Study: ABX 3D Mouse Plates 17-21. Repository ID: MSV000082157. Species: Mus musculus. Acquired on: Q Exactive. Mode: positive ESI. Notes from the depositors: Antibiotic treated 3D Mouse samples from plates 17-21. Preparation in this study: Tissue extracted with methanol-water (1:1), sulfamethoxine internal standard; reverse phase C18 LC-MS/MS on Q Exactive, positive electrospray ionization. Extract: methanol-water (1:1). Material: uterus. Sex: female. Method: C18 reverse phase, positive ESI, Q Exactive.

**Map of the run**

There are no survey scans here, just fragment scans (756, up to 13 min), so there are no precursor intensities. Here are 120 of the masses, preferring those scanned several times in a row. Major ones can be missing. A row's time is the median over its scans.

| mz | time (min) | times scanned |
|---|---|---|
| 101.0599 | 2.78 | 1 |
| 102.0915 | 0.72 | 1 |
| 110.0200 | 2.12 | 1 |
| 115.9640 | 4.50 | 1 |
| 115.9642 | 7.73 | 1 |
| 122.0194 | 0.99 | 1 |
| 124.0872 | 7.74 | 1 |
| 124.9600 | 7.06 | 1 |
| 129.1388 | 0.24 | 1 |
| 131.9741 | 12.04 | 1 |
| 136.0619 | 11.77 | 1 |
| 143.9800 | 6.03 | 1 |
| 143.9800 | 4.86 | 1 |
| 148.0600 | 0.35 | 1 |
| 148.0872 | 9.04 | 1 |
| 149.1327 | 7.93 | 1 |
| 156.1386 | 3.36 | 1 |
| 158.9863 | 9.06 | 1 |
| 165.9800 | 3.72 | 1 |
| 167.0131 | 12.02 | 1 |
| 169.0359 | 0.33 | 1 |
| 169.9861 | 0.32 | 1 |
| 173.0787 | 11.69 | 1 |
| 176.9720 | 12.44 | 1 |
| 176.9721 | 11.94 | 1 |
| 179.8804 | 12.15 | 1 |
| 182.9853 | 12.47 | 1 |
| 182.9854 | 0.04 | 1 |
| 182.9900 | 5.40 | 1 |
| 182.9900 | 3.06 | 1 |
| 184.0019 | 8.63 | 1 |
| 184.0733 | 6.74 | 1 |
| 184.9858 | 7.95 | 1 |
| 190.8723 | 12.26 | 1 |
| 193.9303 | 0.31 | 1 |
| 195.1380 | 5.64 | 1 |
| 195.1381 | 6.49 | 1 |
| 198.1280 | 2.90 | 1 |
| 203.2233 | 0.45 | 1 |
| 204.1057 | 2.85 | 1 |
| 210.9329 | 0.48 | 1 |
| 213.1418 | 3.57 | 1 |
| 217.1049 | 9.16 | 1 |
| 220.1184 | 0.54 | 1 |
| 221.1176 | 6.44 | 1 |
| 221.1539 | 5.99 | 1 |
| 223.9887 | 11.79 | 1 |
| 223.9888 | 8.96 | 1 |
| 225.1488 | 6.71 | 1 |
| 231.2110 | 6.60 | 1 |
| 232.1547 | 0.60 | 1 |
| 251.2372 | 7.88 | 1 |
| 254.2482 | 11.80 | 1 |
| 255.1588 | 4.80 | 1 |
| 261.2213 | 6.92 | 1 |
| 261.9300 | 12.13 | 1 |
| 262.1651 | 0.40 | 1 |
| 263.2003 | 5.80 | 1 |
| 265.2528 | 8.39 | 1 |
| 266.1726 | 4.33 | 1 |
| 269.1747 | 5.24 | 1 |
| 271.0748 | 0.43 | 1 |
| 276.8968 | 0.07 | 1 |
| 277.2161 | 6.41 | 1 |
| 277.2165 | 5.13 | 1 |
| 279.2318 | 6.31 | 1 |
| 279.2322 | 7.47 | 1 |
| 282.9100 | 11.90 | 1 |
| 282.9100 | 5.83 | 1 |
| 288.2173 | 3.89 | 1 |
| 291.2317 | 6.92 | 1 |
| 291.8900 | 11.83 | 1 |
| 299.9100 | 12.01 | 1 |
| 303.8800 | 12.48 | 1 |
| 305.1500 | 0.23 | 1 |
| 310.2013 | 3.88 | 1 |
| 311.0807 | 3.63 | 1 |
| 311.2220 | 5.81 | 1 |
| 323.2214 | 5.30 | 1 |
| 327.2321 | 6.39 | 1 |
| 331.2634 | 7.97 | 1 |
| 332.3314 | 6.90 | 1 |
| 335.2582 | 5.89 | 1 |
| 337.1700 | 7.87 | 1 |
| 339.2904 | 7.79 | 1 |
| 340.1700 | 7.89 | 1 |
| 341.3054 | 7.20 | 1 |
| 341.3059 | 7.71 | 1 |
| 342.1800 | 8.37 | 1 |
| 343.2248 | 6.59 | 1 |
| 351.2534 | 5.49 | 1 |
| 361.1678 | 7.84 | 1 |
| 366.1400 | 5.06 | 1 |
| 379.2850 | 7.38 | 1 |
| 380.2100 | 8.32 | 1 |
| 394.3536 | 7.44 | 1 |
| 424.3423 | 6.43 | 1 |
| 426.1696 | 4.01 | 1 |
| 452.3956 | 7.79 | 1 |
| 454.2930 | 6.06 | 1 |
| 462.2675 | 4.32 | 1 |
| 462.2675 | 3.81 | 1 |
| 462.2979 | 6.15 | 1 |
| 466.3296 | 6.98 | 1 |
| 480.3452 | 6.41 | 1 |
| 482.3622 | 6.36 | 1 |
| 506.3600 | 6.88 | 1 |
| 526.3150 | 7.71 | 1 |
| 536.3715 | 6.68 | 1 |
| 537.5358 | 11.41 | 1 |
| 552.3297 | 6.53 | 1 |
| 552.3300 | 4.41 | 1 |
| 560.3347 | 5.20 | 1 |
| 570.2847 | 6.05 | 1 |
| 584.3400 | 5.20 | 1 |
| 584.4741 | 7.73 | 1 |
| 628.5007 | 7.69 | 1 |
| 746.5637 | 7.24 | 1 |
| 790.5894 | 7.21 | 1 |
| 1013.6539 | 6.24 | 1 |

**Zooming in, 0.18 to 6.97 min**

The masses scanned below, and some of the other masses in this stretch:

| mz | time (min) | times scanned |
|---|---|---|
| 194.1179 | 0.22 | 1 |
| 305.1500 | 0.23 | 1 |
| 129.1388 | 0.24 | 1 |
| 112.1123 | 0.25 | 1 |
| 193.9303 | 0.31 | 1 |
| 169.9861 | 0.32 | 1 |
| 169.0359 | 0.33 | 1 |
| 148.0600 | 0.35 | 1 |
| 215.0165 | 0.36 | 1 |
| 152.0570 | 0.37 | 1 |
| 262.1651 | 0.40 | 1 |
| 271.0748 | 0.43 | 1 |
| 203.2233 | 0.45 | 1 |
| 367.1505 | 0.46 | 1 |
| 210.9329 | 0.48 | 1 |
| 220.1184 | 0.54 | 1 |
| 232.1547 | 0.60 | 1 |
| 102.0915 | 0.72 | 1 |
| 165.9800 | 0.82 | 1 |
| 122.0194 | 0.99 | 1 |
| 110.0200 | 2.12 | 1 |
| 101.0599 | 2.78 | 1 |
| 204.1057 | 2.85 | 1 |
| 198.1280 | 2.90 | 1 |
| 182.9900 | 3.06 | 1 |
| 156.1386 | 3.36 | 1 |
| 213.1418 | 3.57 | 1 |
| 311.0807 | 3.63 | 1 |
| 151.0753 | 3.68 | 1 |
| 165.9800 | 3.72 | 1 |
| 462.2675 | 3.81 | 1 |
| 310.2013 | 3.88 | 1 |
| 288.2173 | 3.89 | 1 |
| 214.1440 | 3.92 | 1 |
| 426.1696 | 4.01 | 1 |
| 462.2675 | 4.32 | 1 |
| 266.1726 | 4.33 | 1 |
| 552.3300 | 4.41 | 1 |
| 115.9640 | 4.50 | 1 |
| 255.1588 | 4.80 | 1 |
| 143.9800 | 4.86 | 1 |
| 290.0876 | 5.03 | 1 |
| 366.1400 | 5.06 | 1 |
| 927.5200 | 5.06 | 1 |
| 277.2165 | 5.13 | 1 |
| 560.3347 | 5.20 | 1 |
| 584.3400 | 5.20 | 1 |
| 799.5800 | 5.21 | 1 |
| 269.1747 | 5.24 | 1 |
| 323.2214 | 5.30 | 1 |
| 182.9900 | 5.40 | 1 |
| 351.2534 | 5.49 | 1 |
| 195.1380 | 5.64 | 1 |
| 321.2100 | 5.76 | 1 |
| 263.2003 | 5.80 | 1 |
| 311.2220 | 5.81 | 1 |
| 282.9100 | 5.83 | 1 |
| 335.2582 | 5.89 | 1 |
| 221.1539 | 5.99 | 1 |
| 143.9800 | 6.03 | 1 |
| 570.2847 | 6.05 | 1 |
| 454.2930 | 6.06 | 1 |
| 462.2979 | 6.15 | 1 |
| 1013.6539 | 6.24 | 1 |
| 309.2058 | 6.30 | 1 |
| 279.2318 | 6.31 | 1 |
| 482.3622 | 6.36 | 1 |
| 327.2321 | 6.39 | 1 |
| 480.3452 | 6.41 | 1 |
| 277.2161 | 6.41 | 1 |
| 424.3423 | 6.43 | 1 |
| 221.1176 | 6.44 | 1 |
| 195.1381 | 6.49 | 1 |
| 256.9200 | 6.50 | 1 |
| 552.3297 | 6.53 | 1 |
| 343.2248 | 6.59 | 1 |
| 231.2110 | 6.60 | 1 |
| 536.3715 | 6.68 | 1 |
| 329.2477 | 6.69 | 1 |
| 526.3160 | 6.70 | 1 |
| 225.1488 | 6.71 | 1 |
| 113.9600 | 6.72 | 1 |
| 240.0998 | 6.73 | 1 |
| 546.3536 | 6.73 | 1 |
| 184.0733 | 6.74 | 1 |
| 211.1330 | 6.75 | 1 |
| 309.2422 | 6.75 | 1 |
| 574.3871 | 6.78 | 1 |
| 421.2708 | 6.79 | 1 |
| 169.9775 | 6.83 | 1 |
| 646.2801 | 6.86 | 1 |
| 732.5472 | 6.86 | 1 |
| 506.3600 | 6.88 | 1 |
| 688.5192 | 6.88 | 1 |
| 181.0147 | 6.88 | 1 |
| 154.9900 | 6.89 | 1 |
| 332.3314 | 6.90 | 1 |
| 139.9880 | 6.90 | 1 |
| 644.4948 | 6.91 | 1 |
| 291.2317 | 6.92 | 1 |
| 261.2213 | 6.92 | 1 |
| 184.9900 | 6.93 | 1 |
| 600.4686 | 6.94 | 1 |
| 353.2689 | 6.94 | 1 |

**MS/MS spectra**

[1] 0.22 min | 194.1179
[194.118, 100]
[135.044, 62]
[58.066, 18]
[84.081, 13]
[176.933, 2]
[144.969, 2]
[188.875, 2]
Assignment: Likely formula C11H15NO2 ([M+H]+, ion C11H16NO2+). Estimated probability 0.94.
Fragment ions:
- 58.066: C3H8N+
- 84.081: C5H10N+
- 135.044: C8H7O2+ (loss of C3H9N)
- 194.118: C11H16NO2+ (precursor)
Chance of each structure for C11H15NO2 [M+H]+:
- 1,3-Benzodioxolylbutanamine, CCC(N)Cc1ccc2c(c1)OCO2 11%
- CNC(C)Cc1cccc(C(=O)O)c1 (in silico) 3%
- not listed 86%

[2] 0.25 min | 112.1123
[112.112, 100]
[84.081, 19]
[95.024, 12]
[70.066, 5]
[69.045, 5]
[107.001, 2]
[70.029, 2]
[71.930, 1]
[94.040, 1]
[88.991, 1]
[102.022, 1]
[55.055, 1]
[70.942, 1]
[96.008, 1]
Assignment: Composition C7H14N+; not identified further. Possibly formed in the source. Estimated probability 0.99.
Fragment ions:
- 55.055: C4H7+ (loss of C3H7N)
- 70.066: C4H8N+ (loss of C3H6)
- 84.081: C5H10N+ (loss of C2H4)
- 112.112: C7H14N+ (precursor)

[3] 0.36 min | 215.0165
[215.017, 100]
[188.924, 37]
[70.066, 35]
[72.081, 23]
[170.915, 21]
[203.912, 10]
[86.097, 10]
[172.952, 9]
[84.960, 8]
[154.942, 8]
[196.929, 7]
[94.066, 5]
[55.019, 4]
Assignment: Reads as inorganic or metal-containing ion. Estimated probability 0.80.

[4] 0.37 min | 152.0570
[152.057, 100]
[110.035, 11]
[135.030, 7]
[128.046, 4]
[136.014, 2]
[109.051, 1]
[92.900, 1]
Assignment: Composition C5H6N5O+; not identified further. Estimated probability 1.00.
Fragment ions:
- 109.051: C4H5N4+ (loss of HNCO)
- 110.035: C4H4N3O+ (loss of CH2N2)
- 135.030: C5H3N4O+ (loss of NH3)
- 152.057: C5H6N5O+ (precursor)

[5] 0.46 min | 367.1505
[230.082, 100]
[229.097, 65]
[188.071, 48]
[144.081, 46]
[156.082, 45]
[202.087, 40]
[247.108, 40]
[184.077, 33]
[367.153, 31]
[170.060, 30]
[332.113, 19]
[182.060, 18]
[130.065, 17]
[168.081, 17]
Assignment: Best formula C17H22N2O7 as [M+H]+; not identified further.
Fragment ions:
- 130.065: C9H8N+
- 144.081: C10H10N+
- 156.082: C11H10N+
- 168.081: C12H10N+
- 170.060: C11H8NO+
- 182.060: C12H8NO+
- 184.077: C12H10NO+
- 188.071: C11H10NO2+
- 202.087: C12H12NO2+
- 229.097: C13H13N2O2+
- 230.082: C13H12NO3+
- 247.108: C13H15N2O3+
- 332.113: C17H18NO6+ (loss of H2O + NH3)
- 367.153: C17H23N2O7+ (precursor)

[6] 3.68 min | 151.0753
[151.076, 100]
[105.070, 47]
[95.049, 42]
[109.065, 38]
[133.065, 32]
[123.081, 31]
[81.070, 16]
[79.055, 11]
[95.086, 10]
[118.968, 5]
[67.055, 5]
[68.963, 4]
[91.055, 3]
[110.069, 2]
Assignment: Composition C9H11O2+; not identified further. Estimated probability 1.00.
Fragment ions:
- 67.055: C5H7+ (loss of C4H4O2)
- 79.055: C6H7+ (loss of C3H4O2)
- 81.070: C6H9+ (loss of C3H2O2)
- 91.055: C7H7+ (loss of C2H4O2)
- 95.049: C6H7O+ (loss of C3H4O)
- 95.086: C7H11+ (loss of C2O2)
- 105.070: C8H9+ (loss of CH2O2)
- 109.065: C7H9O+ (loss of C2H2O)
- 123.081: C8H11O+ (loss of CO)
- 133.065: C9H9O+ (loss of H2O)
- 151.076: C9H11O2+ (precursor)

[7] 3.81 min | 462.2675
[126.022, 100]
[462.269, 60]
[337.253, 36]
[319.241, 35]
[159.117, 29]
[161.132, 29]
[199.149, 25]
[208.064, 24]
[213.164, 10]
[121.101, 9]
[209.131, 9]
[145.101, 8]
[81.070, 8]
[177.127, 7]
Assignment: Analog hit: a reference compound | CC(CCC(=O)NCCS(=O)(=O)O)C1CCC2C3CCC4CCCCC4(C)C3CC(O)C12C | [M+H-H2O]+ | delta -4.0313 | -H4. 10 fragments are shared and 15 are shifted. Ion formula C26H40NO4S+. Treat the relationship as a lead only.
Fragment ions:
- 121.101: C9H13+
- 126.022: C2H8NO3S+
- 145.101: C11H13+
- 159.117: C12H15+
- 161.132: C12H17+
- 177.127: C12H17O+
- 199.149: C15H19+
- 208.064: C7H14NO4S+
- 213.164: C16H21+
- 319.241: C24H31+
- 337.253: C24H33O+
- 462.269: C26H40NO4S+ (precursor)

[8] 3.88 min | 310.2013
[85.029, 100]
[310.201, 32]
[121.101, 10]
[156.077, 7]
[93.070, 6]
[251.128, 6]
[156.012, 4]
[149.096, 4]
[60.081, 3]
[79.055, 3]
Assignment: Level 3: CAR 10:3 | C17H27NO4 | [M+H]+.
Fragment ions:
- 85.029: C4H5O2+
- 93.070: C7H9+
- 121.101: C9H13+
- 251.128: C14H19O4+ (loss of C3H9N)
- 310.201: C17H28NO4+ (precursor)

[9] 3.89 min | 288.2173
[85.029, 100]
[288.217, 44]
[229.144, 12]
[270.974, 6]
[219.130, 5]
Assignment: Composition C15H30NO4+; not identified further. Estimated probability 1.00.
Fragment ions:
- 85.029: C4H5O2+
- 229.144: C12H21O4+ (loss of C3H9N)
- 288.217: C15H30NO4+ (precursor)

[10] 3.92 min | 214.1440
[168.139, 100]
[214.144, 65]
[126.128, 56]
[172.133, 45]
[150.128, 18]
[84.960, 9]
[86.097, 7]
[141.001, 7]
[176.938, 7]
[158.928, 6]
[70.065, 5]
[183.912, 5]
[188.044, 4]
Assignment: Likely formula C11H19NO3 ([M+H]+, ion C11H20NO3+). Estimated probability 0.95.
Fragment ions:
- 70.065: C4H8N+
- 86.097: C5H12N+
- 126.128: C8H16N+ (loss of C3H4O3)
- 150.128: C10H16N+ (loss of CH2O2 + H2O)
- 168.139: C10H18NO+ (loss of CH2O2)
- 172.133: C9H18NO2+ (loss of C2H2O)
- 214.144: C11H20NO3+ (precursor)
Chance of each structure for C11H19NO3 [M+H]+:
- 4-methyl-2-[[(Z)-4-oxopent-2-en-2-yl]amino]pentanoic acid, CC(=O)C=C(C)NC(CC(C)C)C(=O)O 30%
- CCC(C)C(NC(C)=CC(C)=O)C(=O)O (in silico) 3%
- not listed 67%

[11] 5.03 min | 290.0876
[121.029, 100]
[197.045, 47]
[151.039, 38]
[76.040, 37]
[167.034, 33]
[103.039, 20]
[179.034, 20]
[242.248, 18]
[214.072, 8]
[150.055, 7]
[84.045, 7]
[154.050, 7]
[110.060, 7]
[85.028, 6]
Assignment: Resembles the [M+H-2H2O]+ spectrum of N-acetylneuraminate (CC(=O)NC1C(O)CC(O)(C(=O)O)OC1C(O)C(O)CO, m/z 274.0921); the precursor differs by +O. 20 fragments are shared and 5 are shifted. That gives C11H16NO8+. Suggests an extra oxygen (hydroxylated or oxidized form). The scaffold is a hypothesis.
Fragment ions:
- 76.040: C2H6NO2+
- 84.045: C4H6NO+
- 85.028: C4H5O2+
- 103.039: C4H7O3+
- 110.060: C6H8NO+
- 121.029: C7H5O2+
- 150.055: C8H8NO2+
- 151.039: C8H7O3+
- 154.050: C7H8NO3+
- 167.034: C8H7O4+
- 179.034: C9H7O4+
- 197.045: C9H9O5+ (loss of C2H7NO3)
- 214.072: C9H12NO5+ (loss of C2H4O3)

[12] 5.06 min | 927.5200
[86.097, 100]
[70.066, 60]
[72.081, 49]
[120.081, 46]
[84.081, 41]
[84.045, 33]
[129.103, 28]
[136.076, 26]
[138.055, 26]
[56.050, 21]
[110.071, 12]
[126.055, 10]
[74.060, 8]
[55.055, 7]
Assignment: Small ions: 138.055 C7H8NO2+, 136.076 C8H10NO+, 129.103 C6H13N2O+, 126.055 C6H8NO2+, 120.081 C8H10N+, 110.071 C5H8N3+, 86.097 C5H12N+, 84.081 C5H10N+, 84.045 C4H6NO+, 74.060 C3H8NO+, 72.081 C4H10N+, 70.066 C4H8N+, 56.050 C3H6N+, 55.055 C4H7+. Often a marker: 136.076 (tyrosine immonium), 120.081 (phenylalanine immonium), 86.097 (leucine or isoleucine immonium); isomers are possible.

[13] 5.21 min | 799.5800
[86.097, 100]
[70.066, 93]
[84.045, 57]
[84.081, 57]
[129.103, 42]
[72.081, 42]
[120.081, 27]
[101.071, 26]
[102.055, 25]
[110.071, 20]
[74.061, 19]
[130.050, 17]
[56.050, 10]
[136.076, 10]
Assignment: Small ions: 136.076 C8H10NO+, 130.050 C5H8NO3+, 129.103 C6H13N2O+, 120.081 C8H10N+, 110.071 C5H8N3+, 102.055 C4H8NO2+, 101.071 C4H9N2O+, 86.097 C5H12N+, 84.081 C5H10N+, 84.045 C4H6NO+, 74.061 C3H8NO+, 72.081 C4H10N+, 70.066 C4H8N+, 56.050 C3H6N+. Often a marker: 120.081 (phenylalanine immonium), 110.071 (histidine immonium), 86.097 (leucine or isoleucine immonium); isomers are possible.

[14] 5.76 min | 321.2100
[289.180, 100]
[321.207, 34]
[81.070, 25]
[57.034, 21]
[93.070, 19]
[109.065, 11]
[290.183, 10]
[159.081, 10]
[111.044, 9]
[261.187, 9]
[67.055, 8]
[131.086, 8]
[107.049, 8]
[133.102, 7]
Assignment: Small ions: 133.102 C10H13+, 131.086 C10H11+, 111.044 C6H7O2+, 109.065 C7H9O+, 107.049 C7H7O+, 93.070 C7H9+, 81.070 C6H9+, 67.055 C5H7+, 57.034 C3H5O+.

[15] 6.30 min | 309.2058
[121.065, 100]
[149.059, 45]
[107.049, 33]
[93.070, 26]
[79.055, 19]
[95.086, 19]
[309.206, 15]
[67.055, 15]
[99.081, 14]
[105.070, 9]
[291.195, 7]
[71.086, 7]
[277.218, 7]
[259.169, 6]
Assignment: Best ion formula, uncertain: C18H29O4+. This ion alone may not settle the call. Estimated probability 0.69.
Fragment ions:
- 67.055: C5H7+
- 71.086: C5H11+
- 79.055: C6H7+
- 93.070: C7H9+
- 95.086: C7H11+
- 99.081: C6H11O+
- 105.070: C8H9+
- 107.049: C7H7O+
- 121.065: C8H9O+
- 149.059: C9H9O2+
- 259.169: C17H23O2+
- 291.195: C18H27O3+ (loss of H2O)
- 309.206: C18H29O4+ (precursor)

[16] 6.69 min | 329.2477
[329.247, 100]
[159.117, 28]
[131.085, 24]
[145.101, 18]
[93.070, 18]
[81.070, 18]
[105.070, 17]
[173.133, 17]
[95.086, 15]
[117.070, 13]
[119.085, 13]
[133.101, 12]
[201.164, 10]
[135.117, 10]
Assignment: A weak lead: FA 22:5;O, C22H34O3, [M+H-H2O]+. Estimated probability 0.53.
Fragment ions:
- 81.070: C6H9+
- 93.070: C7H9+
- 95.086: C7H11+
- 105.070: C8H9+
- 117.070: C9H9+
- 119.085: C9H11+
- 131.085: C10H11+
- 133.101: C10H13+
- 135.117: C10H15+
- 145.101: C11H13+
- 159.117: C12H15+
- 173.133: C13H17+
- 201.164: C15H21+
- 329.247: C22H33O2+ (precursor)

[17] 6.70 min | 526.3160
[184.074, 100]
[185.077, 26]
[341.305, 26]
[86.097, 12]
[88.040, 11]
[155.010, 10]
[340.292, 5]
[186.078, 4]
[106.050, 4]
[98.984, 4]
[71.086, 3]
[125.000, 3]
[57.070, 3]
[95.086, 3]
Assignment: A weak lead: LPS 18:0, C24H48NO9P, [M+H]+. Estimated probability 0.55.
Fragment ions:
- 86.097: C5H12N+
- 88.040: C3H6NO2+
- 106.050: C3H8NO3+
- 155.010: C3H8O5P+
- 184.074: C5H15NO4P+
- 341.305: C21H41O3+

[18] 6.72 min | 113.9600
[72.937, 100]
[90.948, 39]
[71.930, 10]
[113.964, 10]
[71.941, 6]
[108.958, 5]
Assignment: Reads as inorganic or metal-containing ion. Estimated probability 0.80.

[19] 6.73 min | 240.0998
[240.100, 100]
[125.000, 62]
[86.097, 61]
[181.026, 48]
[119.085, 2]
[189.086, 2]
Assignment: Tentatively C[N+](C)(C)CCOP(=O)(O)OCCC=O or a related isomer (C8H19NO5P, [M]+). Estimated probability 0.50.
Fragment ions:
- 86.097: C5H12N+
- 125.000: C2H6O4P+
- 181.026: C5H10O5P+ (loss of C3H9N)
- 240.100: C8H19NO5P+ (precursor)

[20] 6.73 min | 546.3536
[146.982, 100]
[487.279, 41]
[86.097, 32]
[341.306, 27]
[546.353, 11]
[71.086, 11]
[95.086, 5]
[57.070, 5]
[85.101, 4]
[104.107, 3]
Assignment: Likely formula C26H54NO7P ([M+Na]+, ion C26H54NNaO7P+). Estimated probability 0.99.
Fragment ions:
- 57.070: C4H9+
- 71.086: C5H11+
- 86.097: C5H12N+
- 95.086: C7H11+
- 146.982: C2H5NaO4P+
- 341.306: C21H41O3+
- 487.279: C23H45NaO7P+ (loss of C3H9N)
- 546.353: C26H54NNaO7P+ (precursor)

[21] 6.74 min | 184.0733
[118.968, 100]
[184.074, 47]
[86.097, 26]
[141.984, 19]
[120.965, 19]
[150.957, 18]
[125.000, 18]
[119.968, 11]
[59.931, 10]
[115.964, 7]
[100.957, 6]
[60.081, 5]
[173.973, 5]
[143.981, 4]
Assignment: Composition C5H15NO4P+; not identified further. Some main peaks are unassigned, so the spectrum may be mixed.

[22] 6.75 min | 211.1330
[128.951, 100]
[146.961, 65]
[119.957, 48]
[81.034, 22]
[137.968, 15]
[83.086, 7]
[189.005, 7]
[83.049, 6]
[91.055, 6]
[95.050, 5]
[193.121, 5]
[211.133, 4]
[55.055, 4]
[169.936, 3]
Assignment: Likely formula C12H18O3 ([M+H]+, ion C12H19O3+). Some main peaks are unassigned, so the spectrum may be mixed.

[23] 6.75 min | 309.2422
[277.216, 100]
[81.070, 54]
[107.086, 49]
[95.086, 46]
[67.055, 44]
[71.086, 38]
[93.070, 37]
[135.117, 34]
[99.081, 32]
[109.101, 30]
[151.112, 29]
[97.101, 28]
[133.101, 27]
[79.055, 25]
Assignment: Likely the lipid FA 18:3;O methyl ester (C19H32O3, [M+H]+). Estimated probability 0.75.
Fragment ions:
- 67.055: C5H7+
- 71.086: C5H11+
- 79.055: C6H7+
- 81.070: C6H9+
- 93.070: C7H9+
- 95.086: C7H11+
- 97.101: C7H13+
- 99.081: C6H11O+
- 107.086: C8H11+
- 109.101: C8H13+
- 133.101: C10H13+
- 135.117: C10H15+
- 151.112: C10H15O+
- 277.216: C18H29O2+ (loss of CH4O)

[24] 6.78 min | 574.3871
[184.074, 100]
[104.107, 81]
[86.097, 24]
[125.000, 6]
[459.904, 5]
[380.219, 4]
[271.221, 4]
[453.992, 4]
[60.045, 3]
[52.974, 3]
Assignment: Level 3: LPC 22:3 | C30H56NO7P | [M+H]+.
Fragment ions:
- 86.097: C5H12N+
- 104.107: C5H14NO+
- 125.000: C2H6O4P+
- 184.074: C5H15NO4P+

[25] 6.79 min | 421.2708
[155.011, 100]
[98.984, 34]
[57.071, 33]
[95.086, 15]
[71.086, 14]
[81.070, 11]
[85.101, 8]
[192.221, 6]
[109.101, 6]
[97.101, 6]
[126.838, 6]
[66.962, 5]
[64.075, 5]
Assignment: Best ion formula, uncertain: C21H42O6P+. Estimated probability 0.74.
Fragment ions:
- 57.071: C4H9+
- 71.086: C5H11+
- 81.070: C6H9+
- 85.101: C6H13+
- 95.086: C7H11+
- 97.101: C7H13+
- 98.984: H4O4P+
- 109.101: C8H13+
- 155.011: C3H8O5P+
Chance of each structure for C21H41O6P [M+H]+:
- CPA(18:0/0:0), CCCCCCCCCCCCCCCCCC(=O)OCC1COP(=O)(O)O1 41%
- not listed 59%

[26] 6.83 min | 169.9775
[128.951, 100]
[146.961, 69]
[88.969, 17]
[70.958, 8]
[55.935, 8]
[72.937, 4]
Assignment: Reads as inorganic or metal-containing ion. Estimated probability 0.80.

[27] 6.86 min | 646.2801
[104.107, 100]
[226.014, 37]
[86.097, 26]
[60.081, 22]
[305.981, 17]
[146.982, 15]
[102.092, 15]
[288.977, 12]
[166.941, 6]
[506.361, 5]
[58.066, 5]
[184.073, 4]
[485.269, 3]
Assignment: Small ions: 104.107 C5H14NO+, 102.092 C5H12NO+, 86.097 C5H12N+, 60.081 C3H10N+. Often a marker: 104.107 (choline); isomers are possible.

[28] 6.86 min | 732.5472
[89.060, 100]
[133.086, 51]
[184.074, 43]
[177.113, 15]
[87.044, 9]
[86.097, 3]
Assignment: Small ions: 133.086 C6H13O3+, 89.060 C4H9O2+, 87.044 C4H7O2+. Often a marker: 133.086 (polyethylene glycol unit), 89.060 (polyethylene glycol unit); isomers are possible.

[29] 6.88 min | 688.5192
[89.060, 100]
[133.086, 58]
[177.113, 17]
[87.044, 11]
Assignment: Likely formula C34H70O12 ([M+NH4]+, ion C34H74NO12+). Estimated probability 0.88.
Fragment ions:
- 87.044: C4H7O2+
- 89.060: C4H9O2+
- 133.086: C6H13O3+
- 177.113: C8H17O4+
Chance of each structure for C34H70O12 [M+NH4]+:
- CCCCCCCCCCCCOCCOCCOCCOCCOCCOCCOCCOCCOCCOCCOCCO 36%
- CCCCCCCCCCC(C)OCCOCCOCCOCCOCCOCCOCCOCCOCCOCCOCCO (in silico) 4%
- not listed 60%

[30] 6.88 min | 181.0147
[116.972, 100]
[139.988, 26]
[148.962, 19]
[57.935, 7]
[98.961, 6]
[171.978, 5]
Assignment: Reads as inorganic or metal-containing ion. Estimated probability 0.80.

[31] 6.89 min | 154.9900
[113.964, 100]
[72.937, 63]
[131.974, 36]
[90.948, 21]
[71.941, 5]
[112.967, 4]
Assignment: Reads as inorganic or metal-containing ion. Estimated probability 0.80.

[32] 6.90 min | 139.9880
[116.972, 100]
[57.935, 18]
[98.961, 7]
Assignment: Reads as inorganic or metal-containing ion. This scan alone may not settle the call. Estimated probability 0.78.

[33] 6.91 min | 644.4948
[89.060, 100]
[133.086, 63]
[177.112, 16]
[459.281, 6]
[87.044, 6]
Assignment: Likely formula C32H66O11 ([M+NH4]+, ion C32H70NO11+). Estimated probability 0.90.
Fragment ions:
- 87.044: C4H7O2+
- 89.060: C4H9O2+
- 133.086: C6H13O3+
- 177.112: C8H17O4+
- 459.281: C20H43O11+
Chance of each structure for C32H66O11 [M+NH4]+:
- CCCCCCCCCCCCOCCOCCOCCOCCOCCOCCOCCOCCOCCOCCO 37%
- CC(C)CC(C)CC(CC(C)C)OCCOCCOCCOCCOCCOCCOCCOCCOCCOCCO 6%
- CCCCCCCCCCC(C)OCCOCCOCCOCCOCCOCCOCCOCCOCCOCCO (in silico) 4%
- not listed 53%

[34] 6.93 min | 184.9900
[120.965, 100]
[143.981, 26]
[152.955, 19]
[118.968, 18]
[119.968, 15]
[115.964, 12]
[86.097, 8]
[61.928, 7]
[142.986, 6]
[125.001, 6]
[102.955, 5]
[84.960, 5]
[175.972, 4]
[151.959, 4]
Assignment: Reads as inorganic or metal-containing ion. Estimated probability 0.80.

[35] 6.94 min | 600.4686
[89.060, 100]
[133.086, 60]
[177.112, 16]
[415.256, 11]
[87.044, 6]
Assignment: [M+NH4]+ of C30H62O10; probably Polidocanol, CCCCCCCCCCCCOCCOCCOCCOCCOCCOCCOCCOCCOCCO or a near isomer. Estimated probability 0.86. Class: Organooxygen compounds.
Fragment ions:
- 87.044: C4H7O2+
- 89.060: C4H9O2+
- 133.086: C6H13O3+
- 177.112: C8H17O4+
- 415.256: C18H39O10+

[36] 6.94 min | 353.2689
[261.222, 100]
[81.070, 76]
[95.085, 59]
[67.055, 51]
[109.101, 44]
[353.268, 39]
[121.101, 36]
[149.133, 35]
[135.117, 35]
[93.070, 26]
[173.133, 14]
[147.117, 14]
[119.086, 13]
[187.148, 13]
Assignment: A weak lead: MG 18:3, C21H36O4, [M+H]+. Estimated probability 0.57.
Fragment ions:
- 67.055: C5H7+
- 81.070: C6H9+
- 93.070: C7H9+
- 95.085: C7H11+
- 109.101: C8H13+
- 119.086: C9H11+
- 121.101: C9H13+
- 135.117: C10H15+
- 147.117: C11H15+
- 149.133: C11H17+
- 173.133: C13H17+
- 187.148: C14H19+
- 261.222: C18H29O+ (loss of C3H8O3)
- 353.268: C21H37O4+ (precursor)

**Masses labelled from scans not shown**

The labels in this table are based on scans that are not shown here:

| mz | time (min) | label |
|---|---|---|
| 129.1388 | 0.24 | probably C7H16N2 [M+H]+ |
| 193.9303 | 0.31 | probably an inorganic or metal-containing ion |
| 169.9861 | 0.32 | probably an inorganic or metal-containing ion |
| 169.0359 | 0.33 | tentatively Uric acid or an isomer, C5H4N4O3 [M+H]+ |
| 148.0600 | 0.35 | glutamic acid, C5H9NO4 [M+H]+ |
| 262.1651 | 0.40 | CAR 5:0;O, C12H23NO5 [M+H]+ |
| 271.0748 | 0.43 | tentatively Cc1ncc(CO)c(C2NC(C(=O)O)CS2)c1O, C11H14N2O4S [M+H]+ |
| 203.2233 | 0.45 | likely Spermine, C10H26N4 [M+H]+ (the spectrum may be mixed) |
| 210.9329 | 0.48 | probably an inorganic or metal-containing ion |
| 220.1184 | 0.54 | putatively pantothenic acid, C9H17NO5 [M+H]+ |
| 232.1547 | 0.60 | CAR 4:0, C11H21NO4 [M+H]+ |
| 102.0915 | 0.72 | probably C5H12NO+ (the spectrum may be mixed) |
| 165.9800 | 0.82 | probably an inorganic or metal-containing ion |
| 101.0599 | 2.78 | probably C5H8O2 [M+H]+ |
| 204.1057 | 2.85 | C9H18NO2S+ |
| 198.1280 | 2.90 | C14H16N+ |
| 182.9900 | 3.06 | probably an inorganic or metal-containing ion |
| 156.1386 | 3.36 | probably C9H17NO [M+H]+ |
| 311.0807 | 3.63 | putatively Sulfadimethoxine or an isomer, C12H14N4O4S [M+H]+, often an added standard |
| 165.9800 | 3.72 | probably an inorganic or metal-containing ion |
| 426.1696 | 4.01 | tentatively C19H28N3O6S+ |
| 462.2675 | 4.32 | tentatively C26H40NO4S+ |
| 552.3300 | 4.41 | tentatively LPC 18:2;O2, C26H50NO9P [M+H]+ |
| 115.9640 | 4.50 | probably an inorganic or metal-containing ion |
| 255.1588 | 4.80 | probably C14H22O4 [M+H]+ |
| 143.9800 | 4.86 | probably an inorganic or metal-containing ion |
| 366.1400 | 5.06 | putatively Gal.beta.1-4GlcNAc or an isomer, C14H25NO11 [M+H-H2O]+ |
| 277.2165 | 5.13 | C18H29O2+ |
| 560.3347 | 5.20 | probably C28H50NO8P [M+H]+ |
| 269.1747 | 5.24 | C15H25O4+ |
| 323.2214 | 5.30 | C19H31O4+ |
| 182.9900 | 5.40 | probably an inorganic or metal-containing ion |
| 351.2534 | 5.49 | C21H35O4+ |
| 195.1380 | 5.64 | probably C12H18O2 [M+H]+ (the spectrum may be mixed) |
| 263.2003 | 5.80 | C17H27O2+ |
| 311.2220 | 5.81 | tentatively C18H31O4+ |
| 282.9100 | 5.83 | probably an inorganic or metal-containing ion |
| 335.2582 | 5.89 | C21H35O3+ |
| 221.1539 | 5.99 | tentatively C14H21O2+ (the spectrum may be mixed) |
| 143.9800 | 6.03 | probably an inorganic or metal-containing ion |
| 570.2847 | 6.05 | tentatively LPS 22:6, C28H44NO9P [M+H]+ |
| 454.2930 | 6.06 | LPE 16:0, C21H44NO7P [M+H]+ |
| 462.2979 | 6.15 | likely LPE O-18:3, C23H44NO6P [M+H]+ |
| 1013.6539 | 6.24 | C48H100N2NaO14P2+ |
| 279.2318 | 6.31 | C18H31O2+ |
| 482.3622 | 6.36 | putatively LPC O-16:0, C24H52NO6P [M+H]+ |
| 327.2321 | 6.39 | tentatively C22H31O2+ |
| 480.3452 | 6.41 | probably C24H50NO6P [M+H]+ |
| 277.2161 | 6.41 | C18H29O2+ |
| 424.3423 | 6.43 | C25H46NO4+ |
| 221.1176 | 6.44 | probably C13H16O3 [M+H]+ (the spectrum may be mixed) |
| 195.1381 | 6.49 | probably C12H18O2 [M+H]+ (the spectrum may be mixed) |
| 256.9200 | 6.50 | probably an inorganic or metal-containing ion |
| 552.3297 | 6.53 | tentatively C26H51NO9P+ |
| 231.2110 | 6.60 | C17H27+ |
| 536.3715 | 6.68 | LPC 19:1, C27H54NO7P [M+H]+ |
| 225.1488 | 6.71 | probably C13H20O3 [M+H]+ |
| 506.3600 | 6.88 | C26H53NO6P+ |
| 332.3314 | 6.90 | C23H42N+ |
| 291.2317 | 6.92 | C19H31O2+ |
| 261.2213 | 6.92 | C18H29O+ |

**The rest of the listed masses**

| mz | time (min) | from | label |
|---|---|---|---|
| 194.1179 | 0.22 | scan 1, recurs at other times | probably C11H15NO2 [M+H]+ (perhaps background, or a peak's tail) |
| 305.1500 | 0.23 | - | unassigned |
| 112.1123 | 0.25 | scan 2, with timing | probably [M+H-NH3]+ of the molecule that gives 129.1388 (C7H16N2) |
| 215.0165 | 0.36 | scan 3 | probably an inorganic or metal-containing ion |
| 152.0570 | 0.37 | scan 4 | C5H6N5O+ |
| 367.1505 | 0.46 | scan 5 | probably C17H22N2O7 [M+H]+ |
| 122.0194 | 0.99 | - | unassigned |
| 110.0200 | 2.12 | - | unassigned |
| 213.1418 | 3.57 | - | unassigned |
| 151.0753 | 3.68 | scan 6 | C9H11O2+ |
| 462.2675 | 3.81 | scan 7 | C26H40NO4S+ |
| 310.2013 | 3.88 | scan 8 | CAR 10:3, C17H27NO4 [M+H]+ |
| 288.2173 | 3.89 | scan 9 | C15H30NO4+ |
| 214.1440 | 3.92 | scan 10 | probably C11H19NO3 [M+H]+ |
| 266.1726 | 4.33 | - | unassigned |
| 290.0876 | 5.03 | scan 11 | C11H16NO8+ |
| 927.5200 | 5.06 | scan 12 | unassigned |
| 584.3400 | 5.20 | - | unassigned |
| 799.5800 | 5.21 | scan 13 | unassigned |
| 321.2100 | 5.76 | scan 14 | unassigned |
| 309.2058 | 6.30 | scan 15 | tentatively C18H29O4+ |
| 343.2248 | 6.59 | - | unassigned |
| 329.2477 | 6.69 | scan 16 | tentatively FA 22:5;O, C22H34O3 [M+H-H2O]+ |
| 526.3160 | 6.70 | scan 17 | tentatively LPS 18:0, C24H48NO9P [M+H]+ |
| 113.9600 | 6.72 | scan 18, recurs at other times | probably an inorganic or metal-containing ion (perhaps background, or a peak's tail) |
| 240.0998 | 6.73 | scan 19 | tentatively C[N+](C)(C)CCOP(=O)(O)OCCC=O or an isomer, C8H19NO5P [M]+ |
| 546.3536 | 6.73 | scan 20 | probably C26H54NO7P [M+Na]+ |
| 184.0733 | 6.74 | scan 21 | probably C5H15NO4P+ (the spectrum may be mixed) |
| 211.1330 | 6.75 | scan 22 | probably C12H18O3 [M+H]+ (the spectrum may be mixed) |
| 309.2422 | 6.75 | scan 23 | likely FA 18:3;O methyl ester, C19H32O3 [M+H]+ |
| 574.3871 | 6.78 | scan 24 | LPC 22:3, C30H56NO7P [M+H]+ |
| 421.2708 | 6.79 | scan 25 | tentatively C21H42O6P+ |
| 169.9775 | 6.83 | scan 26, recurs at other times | probably an inorganic or metal-containing ion (perhaps background, or a peak's tail) |
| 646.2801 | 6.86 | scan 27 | unassigned |
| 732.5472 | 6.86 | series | likely a PEG-type polymer or detergent, one of a series with steps of C2H4O |
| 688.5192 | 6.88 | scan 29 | probably C34H70O12 [M+NH4]+, in a PEG-type series, so probably a contaminant |
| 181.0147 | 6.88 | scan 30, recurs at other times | probably an inorganic or metal-containing ion (perhaps background, or a peak's tail) |
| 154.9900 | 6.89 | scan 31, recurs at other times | probably an inorganic or metal-containing ion (perhaps background, or a peak's tail) |
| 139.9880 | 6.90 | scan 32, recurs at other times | probably an inorganic or metal-containing ion (perhaps background, or a peak's tail) |
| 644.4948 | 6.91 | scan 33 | probably C32H66O11 [M+NH4]+, in a PEG-type series, so probably a contaminant |
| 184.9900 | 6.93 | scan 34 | probably an inorganic or metal-containing ion |
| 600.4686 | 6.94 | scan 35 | likely Polidocanol or an isomer, C30H62O10 [M+NH4]+, usually a lab contaminant |
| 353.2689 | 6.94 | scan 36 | tentatively MG 18:3, C21H36O4 [M+H]+ |

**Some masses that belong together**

- At 0.24 min, 2 masses probably come from one molecule, C7H16N2: 129.1388 [M+H]+ and 112.1123 [M+H-NH3]+.